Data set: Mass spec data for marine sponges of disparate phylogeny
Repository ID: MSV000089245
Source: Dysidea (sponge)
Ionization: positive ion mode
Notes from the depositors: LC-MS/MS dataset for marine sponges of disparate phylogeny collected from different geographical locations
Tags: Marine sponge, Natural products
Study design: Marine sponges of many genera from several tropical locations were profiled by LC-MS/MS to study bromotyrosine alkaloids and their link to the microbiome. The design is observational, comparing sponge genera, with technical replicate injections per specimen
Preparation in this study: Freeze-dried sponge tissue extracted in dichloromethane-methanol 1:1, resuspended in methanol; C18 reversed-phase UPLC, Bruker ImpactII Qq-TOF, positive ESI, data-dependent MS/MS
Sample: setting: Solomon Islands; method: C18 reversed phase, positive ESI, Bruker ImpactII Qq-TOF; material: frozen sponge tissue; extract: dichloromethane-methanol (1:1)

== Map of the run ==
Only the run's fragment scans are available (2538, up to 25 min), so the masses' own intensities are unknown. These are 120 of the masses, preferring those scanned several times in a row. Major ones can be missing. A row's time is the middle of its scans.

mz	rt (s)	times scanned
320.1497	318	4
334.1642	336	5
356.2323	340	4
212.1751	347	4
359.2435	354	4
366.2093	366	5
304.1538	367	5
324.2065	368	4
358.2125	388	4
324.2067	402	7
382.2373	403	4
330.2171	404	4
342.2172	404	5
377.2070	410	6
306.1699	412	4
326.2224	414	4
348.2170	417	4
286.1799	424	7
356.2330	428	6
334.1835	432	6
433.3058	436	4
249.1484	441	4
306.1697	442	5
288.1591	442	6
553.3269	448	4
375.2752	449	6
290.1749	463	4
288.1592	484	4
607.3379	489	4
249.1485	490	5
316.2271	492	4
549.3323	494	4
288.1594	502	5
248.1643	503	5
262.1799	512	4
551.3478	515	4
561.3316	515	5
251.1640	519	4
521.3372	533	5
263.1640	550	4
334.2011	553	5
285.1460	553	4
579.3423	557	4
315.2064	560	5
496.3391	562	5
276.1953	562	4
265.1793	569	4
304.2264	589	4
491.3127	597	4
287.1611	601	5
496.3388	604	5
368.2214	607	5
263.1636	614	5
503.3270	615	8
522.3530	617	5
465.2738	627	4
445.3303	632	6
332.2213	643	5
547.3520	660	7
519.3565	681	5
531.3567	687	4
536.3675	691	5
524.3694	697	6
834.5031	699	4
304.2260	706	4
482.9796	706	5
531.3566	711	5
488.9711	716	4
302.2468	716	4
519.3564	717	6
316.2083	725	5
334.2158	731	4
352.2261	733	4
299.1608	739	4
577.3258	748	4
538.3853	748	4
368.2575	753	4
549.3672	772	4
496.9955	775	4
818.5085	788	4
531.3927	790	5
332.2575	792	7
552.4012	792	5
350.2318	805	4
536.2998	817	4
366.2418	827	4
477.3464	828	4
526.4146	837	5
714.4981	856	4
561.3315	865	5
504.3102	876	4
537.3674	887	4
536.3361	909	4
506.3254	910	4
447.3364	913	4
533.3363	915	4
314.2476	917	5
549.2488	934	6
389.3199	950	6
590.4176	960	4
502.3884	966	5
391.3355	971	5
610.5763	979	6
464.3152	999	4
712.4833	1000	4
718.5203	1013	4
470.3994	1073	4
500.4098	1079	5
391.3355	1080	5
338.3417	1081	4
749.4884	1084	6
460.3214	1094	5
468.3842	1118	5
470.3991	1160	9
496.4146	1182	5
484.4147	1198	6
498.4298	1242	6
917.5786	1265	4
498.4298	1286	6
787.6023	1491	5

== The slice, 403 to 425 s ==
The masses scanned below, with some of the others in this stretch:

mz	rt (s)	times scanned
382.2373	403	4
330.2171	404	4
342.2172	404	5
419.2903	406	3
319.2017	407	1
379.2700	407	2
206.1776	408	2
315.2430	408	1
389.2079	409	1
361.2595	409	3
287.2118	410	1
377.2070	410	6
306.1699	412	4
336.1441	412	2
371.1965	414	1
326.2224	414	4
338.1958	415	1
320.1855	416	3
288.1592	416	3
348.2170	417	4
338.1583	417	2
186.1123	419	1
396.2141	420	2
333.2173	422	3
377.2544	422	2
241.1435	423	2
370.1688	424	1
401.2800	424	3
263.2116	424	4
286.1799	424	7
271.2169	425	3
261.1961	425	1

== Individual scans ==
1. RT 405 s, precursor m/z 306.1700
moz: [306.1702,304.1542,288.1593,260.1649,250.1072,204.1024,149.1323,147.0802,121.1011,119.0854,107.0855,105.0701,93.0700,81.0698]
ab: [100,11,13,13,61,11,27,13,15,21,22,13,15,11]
C17H24NO4+; most likely C17H23NO4 as [M+H]+. No structure assigned.
Fragment ions:
  81.0698: C6H9+
  93.0700: C7H9+
  105.0701: C8H9+
  107.0855: C8H11+
  119.0854: C9H11+
  147.0802: C10H11O+
  149.1323: C11H17+
  204.1024: C12H14NO2+
  250.1072: C13H16NO4+
  260.1649: C16H22NO2+
  288.1593: C17H22NO3+
  306.1702: C17H24NO4+ precursor
Ranked candidates for C17H23NO4 [M+H]+:
  CC1=CC2CC3(O)C(=CC(=O)N3CC(=O)O)C(C)(C)C2CC1 0.15
  Iqalisetin A, CC1NC(=O)C(=C(O)C2C(C)C=CC3CC(O)CCC32)C1=O 0.09
  other 0.76

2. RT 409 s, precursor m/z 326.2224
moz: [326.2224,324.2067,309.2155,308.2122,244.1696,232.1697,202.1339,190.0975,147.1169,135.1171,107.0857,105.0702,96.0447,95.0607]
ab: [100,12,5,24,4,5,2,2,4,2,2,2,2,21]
Tentative composition C20H28N3O+.
Fragment ions:
  95.0607: C5H7N2+
  96.0447: C5H6NO+
  105.0702: C8H9+
  107.0857: C8H11+
  147.1169: C11H15+
  190.0975: C10H12N3O+
  202.1339: C12H16N3+
  232.1697: C15H22NO+
  244.1696: C16H22NO+
  308.2122: C20H26N3+
  326.2224: C20H28N3O+ precursor

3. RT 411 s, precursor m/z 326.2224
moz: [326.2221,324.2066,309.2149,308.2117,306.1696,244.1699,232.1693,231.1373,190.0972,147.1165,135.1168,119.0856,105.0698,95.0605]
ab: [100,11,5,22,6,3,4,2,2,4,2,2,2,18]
Tentative composition C20H28N3O+.
Fragment ions:
  95.0605: C5H7N2+
  105.0698: C8H9+
  119.0856: C9H11+
  147.1165: C11H15+
  190.0972: C10H12N3O+
  231.1373: C13H17N3O+•
  232.1693: C15H22NO+
  244.1699: C16H22NO+
  308.2117: C20H26N3+
  326.2221: C20H28N3O+ precursor

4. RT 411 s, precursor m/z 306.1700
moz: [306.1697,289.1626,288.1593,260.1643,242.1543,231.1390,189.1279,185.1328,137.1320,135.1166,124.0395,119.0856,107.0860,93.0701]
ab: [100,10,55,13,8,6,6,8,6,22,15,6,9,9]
Composition C17H24NO4+; not identified further.
Fragment ions:
  93.0701: C7H9+
  107.0860: C8H11+
  119.0856: C9H11+
  124.0395: C6H6NO2+
  137.1320: C10H17+
  185.1328: C14H17+
  189.1279: C13H17O+
  242.1543: C16H20NO+
  260.1643: C16H22NO2+
  288.1593: C17H22NO3+
  306.1697: C17H24NO4+ precursor

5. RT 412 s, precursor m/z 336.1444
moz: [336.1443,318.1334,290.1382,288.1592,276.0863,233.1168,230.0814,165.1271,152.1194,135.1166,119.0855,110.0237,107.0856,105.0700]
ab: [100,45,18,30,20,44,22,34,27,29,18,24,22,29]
C17H22NO6+; most likely C17H21NO6 as [M+H]+. No structure assigned.
Fragment ions:
  105.0700: C8H9+
  107.0856: C8H11+
  110.0237: C5H4NO2+
  119.0855: C9H11+
  165.1271: C11H17O+
  230.0814: C13H12NO3+
  233.1168: C14H17O3+
  276.0863: C14H14NO5+
  290.1382: C16H20NO4+
  318.1334: C17H20NO5+
  336.1443: C17H22NO6+ precursor

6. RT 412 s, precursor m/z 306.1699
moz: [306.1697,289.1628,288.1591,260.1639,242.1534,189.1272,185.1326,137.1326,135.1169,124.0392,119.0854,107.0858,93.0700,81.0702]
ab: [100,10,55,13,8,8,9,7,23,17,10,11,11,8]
Composition C17H24NO4+; not identified further.
Fragment ions:
  81.0702: C6H9+
  93.0700: C7H9+
  107.0858: C8H11+
  119.0854: C9H11+
  124.0392: C6H6NO2+
  137.1326: C10H17+
  185.1326: C14H17+
  189.1272: C13H17O+
  242.1534: C16H20NO+
  260.1639: C16H22NO2+
  288.1591: C17H22NO3+
  306.1697: C17H24NO4+ precursor

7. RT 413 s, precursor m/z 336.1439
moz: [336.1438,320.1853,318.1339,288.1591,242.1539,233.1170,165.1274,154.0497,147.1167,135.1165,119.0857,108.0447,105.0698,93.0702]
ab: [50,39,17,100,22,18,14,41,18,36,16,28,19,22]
C17H22NO6+; most likely C17H21NO6 as [M+H]+. No structure assigned. A better scan would help confirm this.
Fragment ions:
  93.0702: C7H9+
  105.0698: C8H9+
  108.0447: C6H6NO+
  119.0857: C9H11+
  147.1167: C11H15+
  154.0497: C7H8NO3+
  165.1274: C11H17O+
  233.1170: C14H17O3+
  318.1339: C17H20NO5+
  336.1438: C17H22NO6+ precursor

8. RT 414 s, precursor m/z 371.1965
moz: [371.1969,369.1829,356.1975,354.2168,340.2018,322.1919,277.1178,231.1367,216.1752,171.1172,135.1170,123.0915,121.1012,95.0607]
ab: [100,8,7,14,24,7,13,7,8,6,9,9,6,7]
Low-mass fragments fit 171.1172 C13H15+, 123.0915 C7H11N2+, 95.0607 C5H7N2+.

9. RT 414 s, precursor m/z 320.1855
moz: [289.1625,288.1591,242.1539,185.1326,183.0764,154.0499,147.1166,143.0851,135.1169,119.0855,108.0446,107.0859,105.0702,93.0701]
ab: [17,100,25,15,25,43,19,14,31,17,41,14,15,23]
Tentative composition C18H26NO4+.
Fragment ions:
  93.0701: C7H9+
  105.0702: C8H9+
  107.0859: C8H11+
  108.0446: C6H6NO+
  119.0855: C9H11+
  143.0851: C11H11+
  147.1166: C11H15+
  154.0499: C7H8NO3+
  185.1326: C14H17+
  242.1539: C16H20NO+
  288.1591: C17H22NO3+

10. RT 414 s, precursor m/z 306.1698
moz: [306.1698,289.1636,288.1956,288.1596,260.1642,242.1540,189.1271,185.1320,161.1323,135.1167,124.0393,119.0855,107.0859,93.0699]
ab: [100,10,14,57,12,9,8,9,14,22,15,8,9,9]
Composition C17H24NO4+; not identified further.
Fragment ions:
  93.0699: C7H9+
  107.0859: C8H11+
  119.0855: C9H11+
  124.0393: C6H6NO2+
  161.1323: C12H17+
  185.1320: C14H17+
  189.1271: C13H17O+
  242.1540: C16H20NO+
  260.1642: C16H22NO2+
  288.1596: C17H22NO3+
  306.1698: C17H24NO4+ precursor

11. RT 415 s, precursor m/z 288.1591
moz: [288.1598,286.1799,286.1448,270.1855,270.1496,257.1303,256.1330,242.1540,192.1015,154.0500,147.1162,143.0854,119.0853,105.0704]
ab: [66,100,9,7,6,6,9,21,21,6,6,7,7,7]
C17H22NO3+; most likely C17H21NO3 as [M+H]+. No structure assigned.

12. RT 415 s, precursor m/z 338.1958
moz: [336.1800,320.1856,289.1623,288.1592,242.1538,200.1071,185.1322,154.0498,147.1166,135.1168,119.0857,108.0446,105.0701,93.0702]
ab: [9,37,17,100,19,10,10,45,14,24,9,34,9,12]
C18H28NO5+; most likely C18H27NO5 as [M+H]+. No structure assigned.
Fragment ions:
  93.0702: C7H9+
  105.0701: C8H9+
  108.0446: C6H6NO+
  119.0857: C9H11+
  147.1166: C11H15+
  154.0498: C7H8NO3+
  185.1322: C14H17+
  242.1538: C16H20NO+
  288.1592: C17H22NO3+
  320.1856: C18H26NO4+

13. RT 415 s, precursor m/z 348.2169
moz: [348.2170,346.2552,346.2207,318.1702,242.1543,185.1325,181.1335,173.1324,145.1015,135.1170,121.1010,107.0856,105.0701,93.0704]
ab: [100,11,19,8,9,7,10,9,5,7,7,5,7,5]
Tentative composition C20H30NO4+.
Fragment ions:
  93.0704: C7H9+
  105.0701: C8H9+
  107.0856: C8H11+
  145.1015: C11H13+
  173.1324: C13H17+
  185.1325: C14H17+
  242.1543: C16H20NO+
  318.1702: C18H24NO4+
  348.2170: C20H30NO4+ precursor

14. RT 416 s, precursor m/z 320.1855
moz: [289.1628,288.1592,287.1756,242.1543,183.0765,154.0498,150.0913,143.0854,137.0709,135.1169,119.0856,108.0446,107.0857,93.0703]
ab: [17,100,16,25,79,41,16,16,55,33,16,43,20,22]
C18H26NO4+; most likely C18H25NO4 as [M+H]+. No structure assigned.
Fragment ions:
  93.0703: C7H9+
  107.0857: C8H11+
  108.0446: C6H6NO+
  119.0856: C9H11+
  143.0854: C11H11+
  150.0913: C9H12NO+
  154.0498: C7H8NO3+
  242.1543: C16H20NO+
  288.1592: C17H22NO3+

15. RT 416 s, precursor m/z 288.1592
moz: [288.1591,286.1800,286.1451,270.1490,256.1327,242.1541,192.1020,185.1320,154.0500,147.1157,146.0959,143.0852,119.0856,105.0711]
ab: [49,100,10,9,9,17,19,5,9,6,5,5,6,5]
C17H22NO3+; most likely C17H21NO3 as [M+H]+. No structure assigned.

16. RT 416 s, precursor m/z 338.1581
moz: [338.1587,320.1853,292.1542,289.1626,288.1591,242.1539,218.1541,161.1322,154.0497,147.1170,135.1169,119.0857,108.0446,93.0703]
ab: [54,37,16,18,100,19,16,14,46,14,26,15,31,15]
Low-mass fragments fit 161.1322 C12H17+, 154.0497 C7H8NO3+, 147.1170 C11H15+, 119.0857 C9H11+, 108.0446 C6H6NO+, 93.0703 C7H9+.

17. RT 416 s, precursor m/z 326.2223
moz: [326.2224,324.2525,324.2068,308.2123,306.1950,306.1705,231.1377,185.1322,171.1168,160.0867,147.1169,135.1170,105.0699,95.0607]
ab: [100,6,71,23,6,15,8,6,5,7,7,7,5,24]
Tentative composition C20H28N3O+.

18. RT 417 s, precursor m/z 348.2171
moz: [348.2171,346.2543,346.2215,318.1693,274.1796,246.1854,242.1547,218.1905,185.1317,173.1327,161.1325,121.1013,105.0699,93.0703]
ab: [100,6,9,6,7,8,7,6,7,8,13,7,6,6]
Composition C20H30NO4+; not identified further.
Fragment ions:
  93.0703: C7H9+
  105.0699: C8H9+
  161.1325: C12H17+
  173.1327: C13H17+
  185.1317: C14H17+
  218.1905: C15H24N+
  242.1547: C16H20NO+
  246.1854: C16H24NO+
  274.1796: C17H24NO2+
  318.1693: C18H24NO4+
  348.2171: C20H30NO4+ precursor

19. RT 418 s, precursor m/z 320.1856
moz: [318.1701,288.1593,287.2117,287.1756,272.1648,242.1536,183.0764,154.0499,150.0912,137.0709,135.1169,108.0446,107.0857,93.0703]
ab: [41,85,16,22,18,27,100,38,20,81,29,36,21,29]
C18H26NO4+; most likely C18H25NO4 as [M+H]+. No structure assigned.
Fragment ions:
  93.0703: C7H9+
  107.0857: C8H11+
  108.0446: C6H6NO+
  150.0912: C9H12NO+
  154.0499: C7H8NO3+
  242.1536: C16H20NO+
  272.1648: C17H22NO2+
  288.1593: C17H22NO3+

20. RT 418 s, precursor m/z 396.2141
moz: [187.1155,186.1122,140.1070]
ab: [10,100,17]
Low-mass fragments fit 140.1070 C8H14NO+. Candidate ion formulas, none certain: C16H34N3O6S+, score 0.09.

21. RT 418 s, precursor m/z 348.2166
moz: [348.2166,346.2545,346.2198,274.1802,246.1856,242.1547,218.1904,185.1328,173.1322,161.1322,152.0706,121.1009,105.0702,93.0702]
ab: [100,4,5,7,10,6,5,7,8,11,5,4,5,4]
Composition C20H30NO4+; not identified further.
Fragment ions:
  93.0702: C7H9+
  105.0702: C8H9+
  152.0706: C8H10NO2+
  161.1322: C12H17+
  173.1322: C13H17+
  185.1328: C14H17+
  218.1904: C15H24N+
  246.1856: C16H24NO+
  274.1802: C17H24NO2+
  348.2166: C20H30NO4+ precursor

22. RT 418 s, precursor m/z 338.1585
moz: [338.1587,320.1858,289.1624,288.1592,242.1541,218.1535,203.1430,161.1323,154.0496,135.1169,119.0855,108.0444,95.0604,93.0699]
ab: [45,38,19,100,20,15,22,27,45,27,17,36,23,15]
Low-mass fragments fit 161.1323 C12H17+, 154.0496 C7H8NO3+, 119.0855 C9H11+, 108.0444 C6H6NO+, 95.0604 C5H7N2+, 93.0699 C7H9+.

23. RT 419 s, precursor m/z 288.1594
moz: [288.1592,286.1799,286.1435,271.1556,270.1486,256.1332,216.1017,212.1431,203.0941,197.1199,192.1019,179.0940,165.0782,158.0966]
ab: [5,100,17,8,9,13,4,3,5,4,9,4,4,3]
C17H22NO3+; most likely C17H21NO3 as [M+H]+. No structure assigned. Much of the strong signal is not assigned to this ion.

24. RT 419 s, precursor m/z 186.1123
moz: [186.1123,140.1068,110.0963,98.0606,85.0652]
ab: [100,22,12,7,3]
C9H16NO3+; most likely C9H15NO3 as [M+H]+. No structure assigned. Likely class: Carboxylic acids and derivatives.
Fragment ions:
  85.0652: C5H9O+
  98.0606: C5H8NO+
  110.0963: C7H12N+
  140.1068: C8H14NO+
  186.1123: C9H16NO3+ precursor
Ranked candidates for C9H15NO3 [M+H]+:
  5-oxo-5-pyrrolidin-1-ylpentanoic acid, O=C(O)CCCC(=O)N1CCCC1 0.10
  3-(2-methylpropyl)-5-oxopyrrolidine-2-carboxylic acid, CC(C)CC1CC(=O)NC1C(=O)O 0.05
  other 0.85

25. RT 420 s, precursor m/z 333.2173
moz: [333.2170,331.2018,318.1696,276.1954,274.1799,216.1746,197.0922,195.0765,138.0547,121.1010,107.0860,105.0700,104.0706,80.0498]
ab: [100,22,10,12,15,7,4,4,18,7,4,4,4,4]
Candidate ion formulas, none certain: C19H29N2O3+, score 0.80. If right, neutral C19H28N2O3, [M+H]+. If C19H29N2O3+: assigned product ions: 276.1954 C17H26NO2+, 274.1799 C17H24NO2+, 216.1746 C15H22N+, 197.0922 C9H13N2O3+, 195.0765 C9H11N2O3+, 138.0547 C7H8NO2+, 107.0860 C8H11+, 105.0700 C8H9+, 104.0706 C4H10NO2+, 80.0498 C5H6N+.

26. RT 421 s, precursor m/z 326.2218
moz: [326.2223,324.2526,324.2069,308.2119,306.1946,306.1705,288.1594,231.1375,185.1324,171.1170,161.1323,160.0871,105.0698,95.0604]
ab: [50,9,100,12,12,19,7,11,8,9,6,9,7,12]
Tentative composition C20H28N3O+.

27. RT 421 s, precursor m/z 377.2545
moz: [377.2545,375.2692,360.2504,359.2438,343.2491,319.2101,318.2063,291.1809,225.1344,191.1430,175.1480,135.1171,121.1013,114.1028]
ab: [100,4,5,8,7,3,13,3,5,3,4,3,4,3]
Precursor loses H2O to 359.2438. Candidate ion formulas, none certain: C20H33N4O3+, score 0.80. If right, neutral C20H32N4O3, [M+H]+. If C20H33N4O3+: fragment formulas: 359.2438 C20H31N4O2+, 318.2063 C19H28NO3+, 291.1809 C15H23N4O2+, 225.1344 C10H17N4O2+, 191.1430 C13H19O+, 175.1480 C13H19+, 114.1028 C5H12N3+.

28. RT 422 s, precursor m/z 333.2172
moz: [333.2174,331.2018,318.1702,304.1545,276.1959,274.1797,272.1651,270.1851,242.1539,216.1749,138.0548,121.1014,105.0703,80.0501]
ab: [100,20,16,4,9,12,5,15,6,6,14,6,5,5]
Precursor loses C3H9NO2 to 242.1539. Low-mass fragments fit 138.0548 C7H8NO2+, 105.0703 C8H9+.

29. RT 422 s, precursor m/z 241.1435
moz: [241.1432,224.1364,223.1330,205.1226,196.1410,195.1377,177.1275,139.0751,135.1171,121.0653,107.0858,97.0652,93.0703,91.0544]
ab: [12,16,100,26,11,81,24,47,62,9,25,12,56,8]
Level 3: related to the [M+H]+ ion of Loliolide, CC1(C)CC(O)CC2(C)OC(=O)C=C12, with +C2H4O (+44.0262 Da). Likely C13H20O4, observed as [M+H]+. The link is tentative.
Fragment ions:
  91.0544: C7H7+
  93.0703: C7H9+
  107.0858: C8H11+
  121.0653: C8H9O+
  139.0751: C8H11O2+
  177.1275: C12H17O+
  195.1377: C12H19O2+
  205.1226: C13H17O2+
  223.1330: C13H19O3+
  241.1432: C13H21O4+ precursor

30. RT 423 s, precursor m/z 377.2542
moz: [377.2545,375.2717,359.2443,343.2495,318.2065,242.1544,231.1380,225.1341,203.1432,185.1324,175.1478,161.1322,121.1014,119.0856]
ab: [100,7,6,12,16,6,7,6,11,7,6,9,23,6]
Precursor loses H2O to 359.2443. Candidate ion formulas, none certain: C20H33N4O3+, score 0.76. If right, neutral C20H32N4O3, [M+H]+. If C20H33N4O3+: assigned product ions: 359.2443 C20H31N4O2+, 318.2065 C19H28NO3+, 242.1544 C16H20NO+, 231.1380 C15H19O2+, 225.1341 C10H17N4O2+, 203.1432 C14H19O+, 185.1324 C14H17+, 175.1478 C13H19+, 161.1322 C12H17+, 119.0856 C9H11+.

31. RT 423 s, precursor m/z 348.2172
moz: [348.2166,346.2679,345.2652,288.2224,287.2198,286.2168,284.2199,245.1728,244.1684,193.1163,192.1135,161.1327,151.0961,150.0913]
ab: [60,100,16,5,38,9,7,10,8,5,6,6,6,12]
Tentative composition C20H30NO4+. A better scan would help confirm this. Much of the strong signal is not assigned to this ion.

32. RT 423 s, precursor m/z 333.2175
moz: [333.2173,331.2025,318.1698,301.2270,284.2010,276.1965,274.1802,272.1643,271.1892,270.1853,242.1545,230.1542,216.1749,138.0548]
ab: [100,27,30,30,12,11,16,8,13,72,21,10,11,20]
Precursor loses C3H9NO2 to 242.1545. Low-mass fragments fit 138.0548 C7H8NO2+.

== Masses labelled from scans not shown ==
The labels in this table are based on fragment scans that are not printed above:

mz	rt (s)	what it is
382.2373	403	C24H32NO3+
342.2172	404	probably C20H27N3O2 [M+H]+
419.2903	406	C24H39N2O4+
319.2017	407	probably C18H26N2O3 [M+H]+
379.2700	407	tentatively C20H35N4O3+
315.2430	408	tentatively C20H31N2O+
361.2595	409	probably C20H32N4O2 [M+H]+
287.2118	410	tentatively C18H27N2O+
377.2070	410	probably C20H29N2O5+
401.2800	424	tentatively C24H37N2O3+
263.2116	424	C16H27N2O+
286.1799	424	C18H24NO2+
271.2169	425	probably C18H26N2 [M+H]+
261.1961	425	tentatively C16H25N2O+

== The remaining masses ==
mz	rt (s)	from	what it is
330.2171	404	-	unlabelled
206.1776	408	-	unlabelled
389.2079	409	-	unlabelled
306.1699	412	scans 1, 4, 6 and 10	probably C17H23NO4 [M+H]+
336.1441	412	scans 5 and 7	probably C17H21NO6 [M+H]+
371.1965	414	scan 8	unlabelled
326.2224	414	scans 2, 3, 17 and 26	tentatively C20H28N3O+
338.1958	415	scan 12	probably C18H27NO5 [M+H]+
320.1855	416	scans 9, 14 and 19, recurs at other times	probably C18H25NO4 [M+H]+ (perhaps background, or a peak's tail)
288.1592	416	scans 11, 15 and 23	probably C17H21NO3 [M+H]+
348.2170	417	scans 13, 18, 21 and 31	tentatively C20H30NO4+
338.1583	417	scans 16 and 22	unlabelled
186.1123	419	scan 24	probably C9H15NO3 [M+H]+
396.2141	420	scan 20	unlabelled
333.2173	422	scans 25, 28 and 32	unlabelled
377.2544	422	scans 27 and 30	unlabelled
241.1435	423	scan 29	probably C13H20O4 [M+H]+
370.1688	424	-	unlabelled